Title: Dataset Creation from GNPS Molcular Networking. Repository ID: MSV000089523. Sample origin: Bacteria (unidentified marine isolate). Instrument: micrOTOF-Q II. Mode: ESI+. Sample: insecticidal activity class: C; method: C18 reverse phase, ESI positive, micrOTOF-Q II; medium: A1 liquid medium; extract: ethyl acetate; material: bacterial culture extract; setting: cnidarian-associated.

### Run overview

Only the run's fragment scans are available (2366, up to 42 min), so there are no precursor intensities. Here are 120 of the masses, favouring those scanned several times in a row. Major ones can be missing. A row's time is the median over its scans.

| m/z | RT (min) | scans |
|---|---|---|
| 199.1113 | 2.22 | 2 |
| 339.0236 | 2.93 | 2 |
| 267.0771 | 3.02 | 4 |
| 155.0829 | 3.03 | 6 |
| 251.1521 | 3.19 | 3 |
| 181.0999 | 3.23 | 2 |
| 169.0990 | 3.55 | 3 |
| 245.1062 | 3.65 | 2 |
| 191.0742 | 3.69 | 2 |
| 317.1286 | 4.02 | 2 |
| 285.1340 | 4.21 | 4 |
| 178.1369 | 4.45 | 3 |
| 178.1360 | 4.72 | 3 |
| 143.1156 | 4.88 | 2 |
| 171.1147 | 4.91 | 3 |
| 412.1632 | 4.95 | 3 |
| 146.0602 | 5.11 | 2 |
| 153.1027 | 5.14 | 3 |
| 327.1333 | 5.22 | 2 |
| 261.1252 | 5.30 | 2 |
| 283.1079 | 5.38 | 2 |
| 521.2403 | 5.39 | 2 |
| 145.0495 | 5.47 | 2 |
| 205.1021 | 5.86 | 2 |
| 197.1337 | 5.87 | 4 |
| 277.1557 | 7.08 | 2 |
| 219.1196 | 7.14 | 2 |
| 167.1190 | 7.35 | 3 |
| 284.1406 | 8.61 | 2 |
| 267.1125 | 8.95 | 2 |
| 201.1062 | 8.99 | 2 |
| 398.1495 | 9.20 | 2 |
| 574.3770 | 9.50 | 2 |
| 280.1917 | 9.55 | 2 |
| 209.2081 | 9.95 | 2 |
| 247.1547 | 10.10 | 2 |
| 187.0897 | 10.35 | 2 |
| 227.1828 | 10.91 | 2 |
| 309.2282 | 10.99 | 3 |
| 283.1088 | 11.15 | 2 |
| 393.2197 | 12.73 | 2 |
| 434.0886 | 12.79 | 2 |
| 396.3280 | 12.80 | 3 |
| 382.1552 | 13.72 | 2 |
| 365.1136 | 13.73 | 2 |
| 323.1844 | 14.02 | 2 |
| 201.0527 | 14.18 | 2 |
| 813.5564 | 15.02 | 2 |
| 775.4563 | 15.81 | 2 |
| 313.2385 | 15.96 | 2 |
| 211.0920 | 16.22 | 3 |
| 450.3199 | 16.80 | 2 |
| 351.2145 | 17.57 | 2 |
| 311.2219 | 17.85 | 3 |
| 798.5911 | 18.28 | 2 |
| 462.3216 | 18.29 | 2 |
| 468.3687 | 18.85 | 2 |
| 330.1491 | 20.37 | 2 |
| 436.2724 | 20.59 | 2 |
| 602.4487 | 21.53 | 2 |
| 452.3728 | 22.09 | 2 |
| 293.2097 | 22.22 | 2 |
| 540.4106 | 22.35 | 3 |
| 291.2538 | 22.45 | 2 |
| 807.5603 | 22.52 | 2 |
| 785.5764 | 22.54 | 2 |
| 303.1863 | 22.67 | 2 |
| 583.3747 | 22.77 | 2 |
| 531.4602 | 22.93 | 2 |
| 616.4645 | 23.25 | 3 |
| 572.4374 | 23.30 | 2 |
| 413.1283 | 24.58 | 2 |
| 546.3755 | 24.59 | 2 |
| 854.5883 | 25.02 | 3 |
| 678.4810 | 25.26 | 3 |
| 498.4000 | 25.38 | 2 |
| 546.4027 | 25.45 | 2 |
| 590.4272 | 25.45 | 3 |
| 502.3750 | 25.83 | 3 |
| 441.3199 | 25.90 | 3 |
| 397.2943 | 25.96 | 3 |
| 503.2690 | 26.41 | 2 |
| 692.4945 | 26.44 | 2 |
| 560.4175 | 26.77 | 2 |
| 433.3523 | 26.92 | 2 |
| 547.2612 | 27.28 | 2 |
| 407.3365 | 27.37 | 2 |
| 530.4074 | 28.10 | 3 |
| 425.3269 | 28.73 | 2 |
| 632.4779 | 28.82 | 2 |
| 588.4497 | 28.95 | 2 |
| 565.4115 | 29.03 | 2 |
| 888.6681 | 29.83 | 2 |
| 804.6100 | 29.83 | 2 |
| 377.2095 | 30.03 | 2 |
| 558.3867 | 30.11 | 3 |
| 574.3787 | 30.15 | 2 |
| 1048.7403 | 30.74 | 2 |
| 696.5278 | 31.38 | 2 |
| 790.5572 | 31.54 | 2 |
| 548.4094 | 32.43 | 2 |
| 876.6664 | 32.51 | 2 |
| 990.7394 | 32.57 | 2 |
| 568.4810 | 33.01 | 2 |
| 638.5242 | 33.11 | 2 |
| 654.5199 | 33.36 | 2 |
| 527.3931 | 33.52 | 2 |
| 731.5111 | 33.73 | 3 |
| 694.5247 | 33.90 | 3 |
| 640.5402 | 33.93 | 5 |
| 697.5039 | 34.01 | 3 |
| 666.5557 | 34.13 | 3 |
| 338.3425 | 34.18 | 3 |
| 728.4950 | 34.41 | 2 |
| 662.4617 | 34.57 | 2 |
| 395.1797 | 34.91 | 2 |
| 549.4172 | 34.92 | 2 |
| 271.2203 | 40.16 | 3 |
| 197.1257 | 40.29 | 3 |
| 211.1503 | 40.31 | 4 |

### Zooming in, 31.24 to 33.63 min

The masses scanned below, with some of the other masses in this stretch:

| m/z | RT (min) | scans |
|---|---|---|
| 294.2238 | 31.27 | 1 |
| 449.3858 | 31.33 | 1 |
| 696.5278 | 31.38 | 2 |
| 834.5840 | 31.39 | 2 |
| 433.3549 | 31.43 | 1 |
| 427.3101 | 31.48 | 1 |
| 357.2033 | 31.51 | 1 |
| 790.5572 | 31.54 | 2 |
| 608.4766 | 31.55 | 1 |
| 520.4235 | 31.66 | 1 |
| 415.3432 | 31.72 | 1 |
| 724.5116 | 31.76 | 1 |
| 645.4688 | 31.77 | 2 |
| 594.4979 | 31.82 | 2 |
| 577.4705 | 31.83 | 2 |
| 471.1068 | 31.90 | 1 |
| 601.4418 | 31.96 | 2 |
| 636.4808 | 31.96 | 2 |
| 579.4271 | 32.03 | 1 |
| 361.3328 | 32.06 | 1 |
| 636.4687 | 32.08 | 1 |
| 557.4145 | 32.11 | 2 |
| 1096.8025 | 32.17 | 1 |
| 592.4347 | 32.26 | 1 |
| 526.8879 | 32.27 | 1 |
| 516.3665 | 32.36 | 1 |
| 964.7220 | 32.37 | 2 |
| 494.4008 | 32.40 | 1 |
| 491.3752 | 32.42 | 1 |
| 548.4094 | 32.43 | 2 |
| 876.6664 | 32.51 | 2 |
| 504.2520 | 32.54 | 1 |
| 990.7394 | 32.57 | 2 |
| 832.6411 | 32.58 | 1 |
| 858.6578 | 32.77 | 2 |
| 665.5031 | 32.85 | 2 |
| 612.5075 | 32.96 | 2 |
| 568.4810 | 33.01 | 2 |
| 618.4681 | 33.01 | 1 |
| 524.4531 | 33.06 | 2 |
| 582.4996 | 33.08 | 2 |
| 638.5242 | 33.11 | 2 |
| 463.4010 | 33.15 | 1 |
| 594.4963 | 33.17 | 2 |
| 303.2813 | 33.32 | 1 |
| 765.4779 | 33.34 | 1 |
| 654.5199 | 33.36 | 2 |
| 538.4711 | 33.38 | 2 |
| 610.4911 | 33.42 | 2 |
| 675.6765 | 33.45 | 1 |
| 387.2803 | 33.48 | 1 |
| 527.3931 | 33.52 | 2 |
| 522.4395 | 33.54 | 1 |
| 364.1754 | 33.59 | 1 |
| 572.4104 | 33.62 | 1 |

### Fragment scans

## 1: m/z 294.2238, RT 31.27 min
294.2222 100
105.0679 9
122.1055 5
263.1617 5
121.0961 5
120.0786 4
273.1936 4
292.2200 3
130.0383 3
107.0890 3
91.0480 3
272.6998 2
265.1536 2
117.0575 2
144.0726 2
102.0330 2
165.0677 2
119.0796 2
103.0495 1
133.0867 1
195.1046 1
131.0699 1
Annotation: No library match. No confident formula.

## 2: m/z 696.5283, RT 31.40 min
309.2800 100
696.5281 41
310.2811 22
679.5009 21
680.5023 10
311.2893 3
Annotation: Best ion formula, uncertain: C36H74NO11+. A better scan would help confirm this.

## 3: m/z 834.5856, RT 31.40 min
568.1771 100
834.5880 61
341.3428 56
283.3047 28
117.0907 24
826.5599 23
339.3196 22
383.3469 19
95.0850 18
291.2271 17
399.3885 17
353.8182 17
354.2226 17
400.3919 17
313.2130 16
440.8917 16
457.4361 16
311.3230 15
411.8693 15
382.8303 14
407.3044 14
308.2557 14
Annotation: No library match. No confident formula. Small ions: 117.0907 C6H13O2+, 95.0850 C7H11+.

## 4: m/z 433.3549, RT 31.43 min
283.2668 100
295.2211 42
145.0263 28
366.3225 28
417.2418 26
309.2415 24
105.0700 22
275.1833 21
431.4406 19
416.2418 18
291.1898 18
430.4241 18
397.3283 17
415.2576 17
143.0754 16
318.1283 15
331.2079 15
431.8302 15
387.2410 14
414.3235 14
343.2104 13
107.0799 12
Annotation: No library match. No confident formula. Small ions: 105.0700 C8H9+.

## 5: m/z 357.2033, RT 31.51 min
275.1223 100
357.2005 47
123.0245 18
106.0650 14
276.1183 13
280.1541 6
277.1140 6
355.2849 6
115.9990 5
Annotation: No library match. Tentative formulas, best first: C17H29N2O6+ 0.18. Small ions: 106.0650 C7H8N+.

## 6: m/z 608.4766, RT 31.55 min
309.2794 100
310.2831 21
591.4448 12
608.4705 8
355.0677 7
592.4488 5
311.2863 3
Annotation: Likely formula C32H62O9 ([M+NH4]+, ion C32H66NO9+). (p = 0.95). Class: Fatty Acyls.
Ranked candidates for C32H62O9 [M+NH4]+:
- CCCCCCCCC=CCCCCCCCC(=O)OCCOCCOCCOCCOCCOCCOCCO (in silico): 0.17
- none of these: 0.83
Peaks:
- 309.2794: C20H37O2+
- 591.4448: C32H63O9+ (NH3 lost)
- 608.4705: C32H66NO9+ (precursor)

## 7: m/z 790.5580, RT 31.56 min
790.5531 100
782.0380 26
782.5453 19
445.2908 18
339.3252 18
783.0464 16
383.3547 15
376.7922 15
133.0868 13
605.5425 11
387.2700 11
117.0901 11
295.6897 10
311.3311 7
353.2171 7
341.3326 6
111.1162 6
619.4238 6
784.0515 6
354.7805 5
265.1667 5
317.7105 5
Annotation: phosphatidylserine; PS 36:1; C42H80NO10P; [M+H]+. Only the total of carbons and double bonds is known.
Peaks:
- 111.1162: C8H15+
- 117.0901: C6H13O2+
- 265.1667: C15H23NO3+•
- 311.3311: C21H43O+
- 339.3252: C22H43O2+
- 383.3547: C27H45N+•
- 387.2700: C21H39O6+
- 445.2908: C20H46O8P+
- 790.5531: C42H81NO10P+ (precursor)

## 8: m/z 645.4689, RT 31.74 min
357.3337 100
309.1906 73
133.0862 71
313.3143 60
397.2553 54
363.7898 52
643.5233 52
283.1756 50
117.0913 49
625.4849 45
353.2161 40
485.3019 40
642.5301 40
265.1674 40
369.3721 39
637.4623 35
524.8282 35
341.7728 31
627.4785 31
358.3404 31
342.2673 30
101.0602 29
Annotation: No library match. No confident formula. Small ions: 133.0862 C6H13O3+, 117.0913 C6H13O2+, 101.0602 C5H9O2+.

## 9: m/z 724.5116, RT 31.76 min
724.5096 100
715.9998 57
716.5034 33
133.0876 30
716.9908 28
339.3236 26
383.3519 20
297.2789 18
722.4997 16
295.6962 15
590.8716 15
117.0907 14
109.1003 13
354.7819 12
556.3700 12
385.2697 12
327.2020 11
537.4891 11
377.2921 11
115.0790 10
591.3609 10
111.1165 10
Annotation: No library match. No confident formula. Small ions: 111.1165 C8H15+, 109.1003 C8H13+.

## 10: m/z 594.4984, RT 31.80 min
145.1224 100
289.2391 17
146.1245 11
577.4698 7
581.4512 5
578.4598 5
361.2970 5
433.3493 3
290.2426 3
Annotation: Likely formula C32H64O8 ([M+NH4]+, ion C32H68NO8+). (p = 0.90). Class: Organooxygen compounds.
Ranked candidates for C32H64O8 [M+NH4]+:
- 1,6,11,16,21,26,31,36-octaoxacyclotetracontane, C1CCOCCCCOCCCCOCCCCOCCCCOCCCCOCCCCOCCCCOC1: 0.38
- none of these: 0.62
Peaks:
- 145.1224: C8H17O2+
- 289.2391: C19H31NO+•
- 578.4598: C31H64NO8+ (CH4 lost)

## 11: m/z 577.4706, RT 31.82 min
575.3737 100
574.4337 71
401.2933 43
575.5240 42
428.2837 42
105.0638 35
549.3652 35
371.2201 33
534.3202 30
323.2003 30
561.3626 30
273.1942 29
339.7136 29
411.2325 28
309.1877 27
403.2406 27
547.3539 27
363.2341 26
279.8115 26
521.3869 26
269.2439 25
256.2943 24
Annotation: Elutes with scan 10, and the two masses fit one molecule, C32H64O8, as [M+NH4]+ there and [M+H]+ here. So this ion is probably C32H65O8+.

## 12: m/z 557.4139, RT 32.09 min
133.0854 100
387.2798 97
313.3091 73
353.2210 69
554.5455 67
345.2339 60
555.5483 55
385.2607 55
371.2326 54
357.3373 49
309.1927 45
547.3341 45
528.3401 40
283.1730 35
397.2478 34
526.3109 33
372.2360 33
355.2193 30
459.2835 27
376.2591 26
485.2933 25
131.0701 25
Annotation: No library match. No confident formula. Small ions: 131.0701 C6H11O3+.

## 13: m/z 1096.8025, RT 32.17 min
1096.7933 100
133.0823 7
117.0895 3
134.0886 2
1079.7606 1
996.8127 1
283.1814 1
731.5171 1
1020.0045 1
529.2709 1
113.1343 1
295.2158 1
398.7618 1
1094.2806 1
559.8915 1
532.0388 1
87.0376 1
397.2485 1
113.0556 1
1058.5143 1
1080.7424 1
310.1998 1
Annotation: Best ion formula, uncertain: C54H114NO20+. A better scan would help confirm this.

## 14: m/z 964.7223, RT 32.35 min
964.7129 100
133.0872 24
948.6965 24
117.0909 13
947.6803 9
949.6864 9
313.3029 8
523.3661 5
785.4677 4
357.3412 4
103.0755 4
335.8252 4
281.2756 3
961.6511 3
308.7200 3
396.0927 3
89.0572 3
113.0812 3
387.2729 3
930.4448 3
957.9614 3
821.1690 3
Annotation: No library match. No confident formula. Small ions: 117.0909 C6H13O2+, 113.0812 C4H9N4+, 103.0755 C5H11O2+.

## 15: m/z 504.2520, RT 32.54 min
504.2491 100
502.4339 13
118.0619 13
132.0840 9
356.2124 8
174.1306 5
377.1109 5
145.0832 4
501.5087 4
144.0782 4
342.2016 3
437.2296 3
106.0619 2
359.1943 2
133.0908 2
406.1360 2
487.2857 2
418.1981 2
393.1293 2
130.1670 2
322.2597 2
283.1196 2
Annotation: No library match. No confident formula.

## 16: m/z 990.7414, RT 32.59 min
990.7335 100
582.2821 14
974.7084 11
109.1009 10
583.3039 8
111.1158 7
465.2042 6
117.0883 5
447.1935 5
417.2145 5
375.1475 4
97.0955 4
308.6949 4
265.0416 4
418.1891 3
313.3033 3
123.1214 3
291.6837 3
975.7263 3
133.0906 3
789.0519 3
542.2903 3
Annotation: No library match. No confident formula. Small ions: 111.1158 C8H15+, 109.1009 C8H13+.

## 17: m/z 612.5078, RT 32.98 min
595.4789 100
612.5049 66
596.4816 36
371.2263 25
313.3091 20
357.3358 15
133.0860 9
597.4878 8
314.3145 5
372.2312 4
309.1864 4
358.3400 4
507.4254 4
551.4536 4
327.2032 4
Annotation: Tentatively CCCCCCCCCCCCCCCCOCCOCCOCCOCCOCCOCCOCCOCCO or a related isomer (C32H66O9, [M+NH4]+). (p = 0.58). Class: Organooxygen compounds.
Peaks:
- 313.3091: C20H41O2+
- 371.2263: C16H35O9+
- 595.4789: C32H67O9+ (NH3 lost)
- 612.5049: C32H70NO9+ (precursor)

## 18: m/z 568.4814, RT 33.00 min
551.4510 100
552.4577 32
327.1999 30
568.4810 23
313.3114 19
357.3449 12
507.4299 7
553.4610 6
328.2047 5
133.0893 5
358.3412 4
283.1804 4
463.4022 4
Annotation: Tentatively CCCCCCCCCCCCCCCCOCCOCCOCCOCCOCCOCCOCCO or a related isomer (C30H62O8, [M+NH4]+). (p = 0.51). Class: Organooxygen compounds.
Peaks:
- 327.1999: C14H31O8+
- 551.4510: C30H63O8+ (NH3 lost)
- 568.4810: C30H66NO8+ (precursor)

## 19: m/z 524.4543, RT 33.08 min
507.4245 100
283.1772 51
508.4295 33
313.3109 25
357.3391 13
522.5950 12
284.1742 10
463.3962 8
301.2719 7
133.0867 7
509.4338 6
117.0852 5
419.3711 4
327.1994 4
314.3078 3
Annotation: Tentatively CCCCCCCCCCCCCCCCOCCOCCOCCOCCOCCOCCO or a related isomer (C28H58O7, [M+NH4]+).

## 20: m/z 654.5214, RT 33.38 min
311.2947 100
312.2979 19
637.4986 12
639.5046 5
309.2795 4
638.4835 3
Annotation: Best ion formula, uncertain: C34H72NO10+. A better scan would help confirm this. (p = 0.64).
Ranked candidates for C34H68O10 [M+NH4]+:
- CCCCCCCCCCCCCCCCCC(=O)OCCOCCOCCOCCOCCOCCOCCOCCO: 0.26
- none of these: 0.74
Peaks:
- 311.2947: C20H39O2+

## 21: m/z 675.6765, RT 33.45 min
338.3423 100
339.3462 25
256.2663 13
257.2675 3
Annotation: Ion formula C44H87N2O2+; adduct and structure open. (p = 0.96).
Peaks:
- 338.3423: C22H44NO+

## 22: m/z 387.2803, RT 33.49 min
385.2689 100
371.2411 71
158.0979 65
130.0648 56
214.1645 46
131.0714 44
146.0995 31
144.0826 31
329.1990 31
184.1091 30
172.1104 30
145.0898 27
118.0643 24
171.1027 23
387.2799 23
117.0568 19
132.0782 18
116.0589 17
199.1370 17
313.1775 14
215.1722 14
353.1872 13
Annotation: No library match. No confident formula. Small ions: 130.0648 C9H8N+, 118.0643 C8H8N+.

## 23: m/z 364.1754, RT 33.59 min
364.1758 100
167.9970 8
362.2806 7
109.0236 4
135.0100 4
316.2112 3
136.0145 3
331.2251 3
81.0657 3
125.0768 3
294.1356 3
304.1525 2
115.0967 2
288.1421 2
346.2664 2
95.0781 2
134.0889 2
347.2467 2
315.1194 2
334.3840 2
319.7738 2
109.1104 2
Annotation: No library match. No confident formula. Losses from the precursor: C2H4O2 to 304.1525. Small ions: 115.0967 C4H11N4+.

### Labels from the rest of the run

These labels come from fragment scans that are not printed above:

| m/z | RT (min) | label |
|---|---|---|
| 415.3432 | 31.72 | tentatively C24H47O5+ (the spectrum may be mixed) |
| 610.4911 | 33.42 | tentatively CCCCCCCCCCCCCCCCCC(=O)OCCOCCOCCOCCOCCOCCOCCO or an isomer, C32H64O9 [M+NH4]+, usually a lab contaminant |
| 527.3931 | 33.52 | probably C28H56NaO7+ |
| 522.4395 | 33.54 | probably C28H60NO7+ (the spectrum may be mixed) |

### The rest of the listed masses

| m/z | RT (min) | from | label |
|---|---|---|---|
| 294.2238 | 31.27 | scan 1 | no label |
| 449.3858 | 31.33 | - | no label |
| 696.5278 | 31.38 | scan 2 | tentatively C36H74NO11+ |
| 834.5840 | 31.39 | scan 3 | no label |
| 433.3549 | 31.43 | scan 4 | no label |
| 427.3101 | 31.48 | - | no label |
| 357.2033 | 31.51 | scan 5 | no label |
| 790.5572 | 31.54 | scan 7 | PS 36:1, C42H80NO10P [M+H]+ |
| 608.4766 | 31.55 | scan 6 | probably C32H62O9 [M+NH4]+ |
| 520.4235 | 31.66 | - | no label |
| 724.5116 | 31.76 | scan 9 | no label |
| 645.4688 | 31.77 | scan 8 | no label |
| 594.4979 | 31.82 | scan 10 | probably C32H64O8 [M+NH4]+ |
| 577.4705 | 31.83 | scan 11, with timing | probably [M+H]+ of the molecule that gives 594.4979 (C32H64O8) |
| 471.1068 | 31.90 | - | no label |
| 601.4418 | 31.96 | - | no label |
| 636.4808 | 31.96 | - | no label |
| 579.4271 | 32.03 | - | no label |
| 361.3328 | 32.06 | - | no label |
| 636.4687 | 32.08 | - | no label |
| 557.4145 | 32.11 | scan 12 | no label |
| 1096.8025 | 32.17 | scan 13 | tentatively C54H114NO20+, in a PEG-type series, so probably a contaminant |
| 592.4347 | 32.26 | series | probably an ethoxylated polymer, one of a series with steps of C2H4O |
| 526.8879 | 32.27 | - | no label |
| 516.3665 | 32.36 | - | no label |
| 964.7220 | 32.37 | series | probably an ethoxylated polymer, one of a series with steps of C2H4O |
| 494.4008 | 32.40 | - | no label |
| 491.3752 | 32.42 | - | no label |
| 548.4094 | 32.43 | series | probably an ethoxylated polymer, one of a series with steps of C2H4O |
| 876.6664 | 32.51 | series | probably an ethoxylated polymer, one of a series with steps of C2H4O |
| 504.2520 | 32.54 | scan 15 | no label |
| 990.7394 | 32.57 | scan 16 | no label |
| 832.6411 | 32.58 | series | probably an ethoxylated polymer, one of a series with steps of C2H4O |
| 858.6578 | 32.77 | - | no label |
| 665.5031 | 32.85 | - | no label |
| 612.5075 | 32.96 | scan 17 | tentatively CCCCCCCCCCCCCCCCOCCOCCOCCOCCOCCOCCOCCOCCO or an isomer, C32H66O9 [M+NH4]+, usually a lab contaminant |
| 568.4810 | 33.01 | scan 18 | tentatively CCCCCCCCCCCCCCCCOCCOCCOCCOCCOCCOCCOCCO or an isomer, C30H62O8 [M+NH4]+, usually a lab contaminant |
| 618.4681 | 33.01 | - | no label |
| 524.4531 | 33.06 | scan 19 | tentatively CCCCCCCCCCCCCCCCOCCOCCOCCOCCOCCOCCO or an isomer, C28H58O7 [M+NH4]+, usually a lab contaminant |
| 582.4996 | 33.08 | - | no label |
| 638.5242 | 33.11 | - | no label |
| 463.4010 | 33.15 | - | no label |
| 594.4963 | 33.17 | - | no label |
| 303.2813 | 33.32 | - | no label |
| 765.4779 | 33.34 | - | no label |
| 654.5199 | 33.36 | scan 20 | tentatively C34H72NO10+ |
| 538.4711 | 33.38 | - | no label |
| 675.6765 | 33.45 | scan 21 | C44H87N2O2+ |
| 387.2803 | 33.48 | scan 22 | no label |
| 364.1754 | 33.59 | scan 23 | no label |
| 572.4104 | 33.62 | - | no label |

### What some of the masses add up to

- At 31.82 min, 2 masses probably come from one molecule, C32H64O8: 594.4979 [M+NH4]+ and 577.4705 [M+H]+.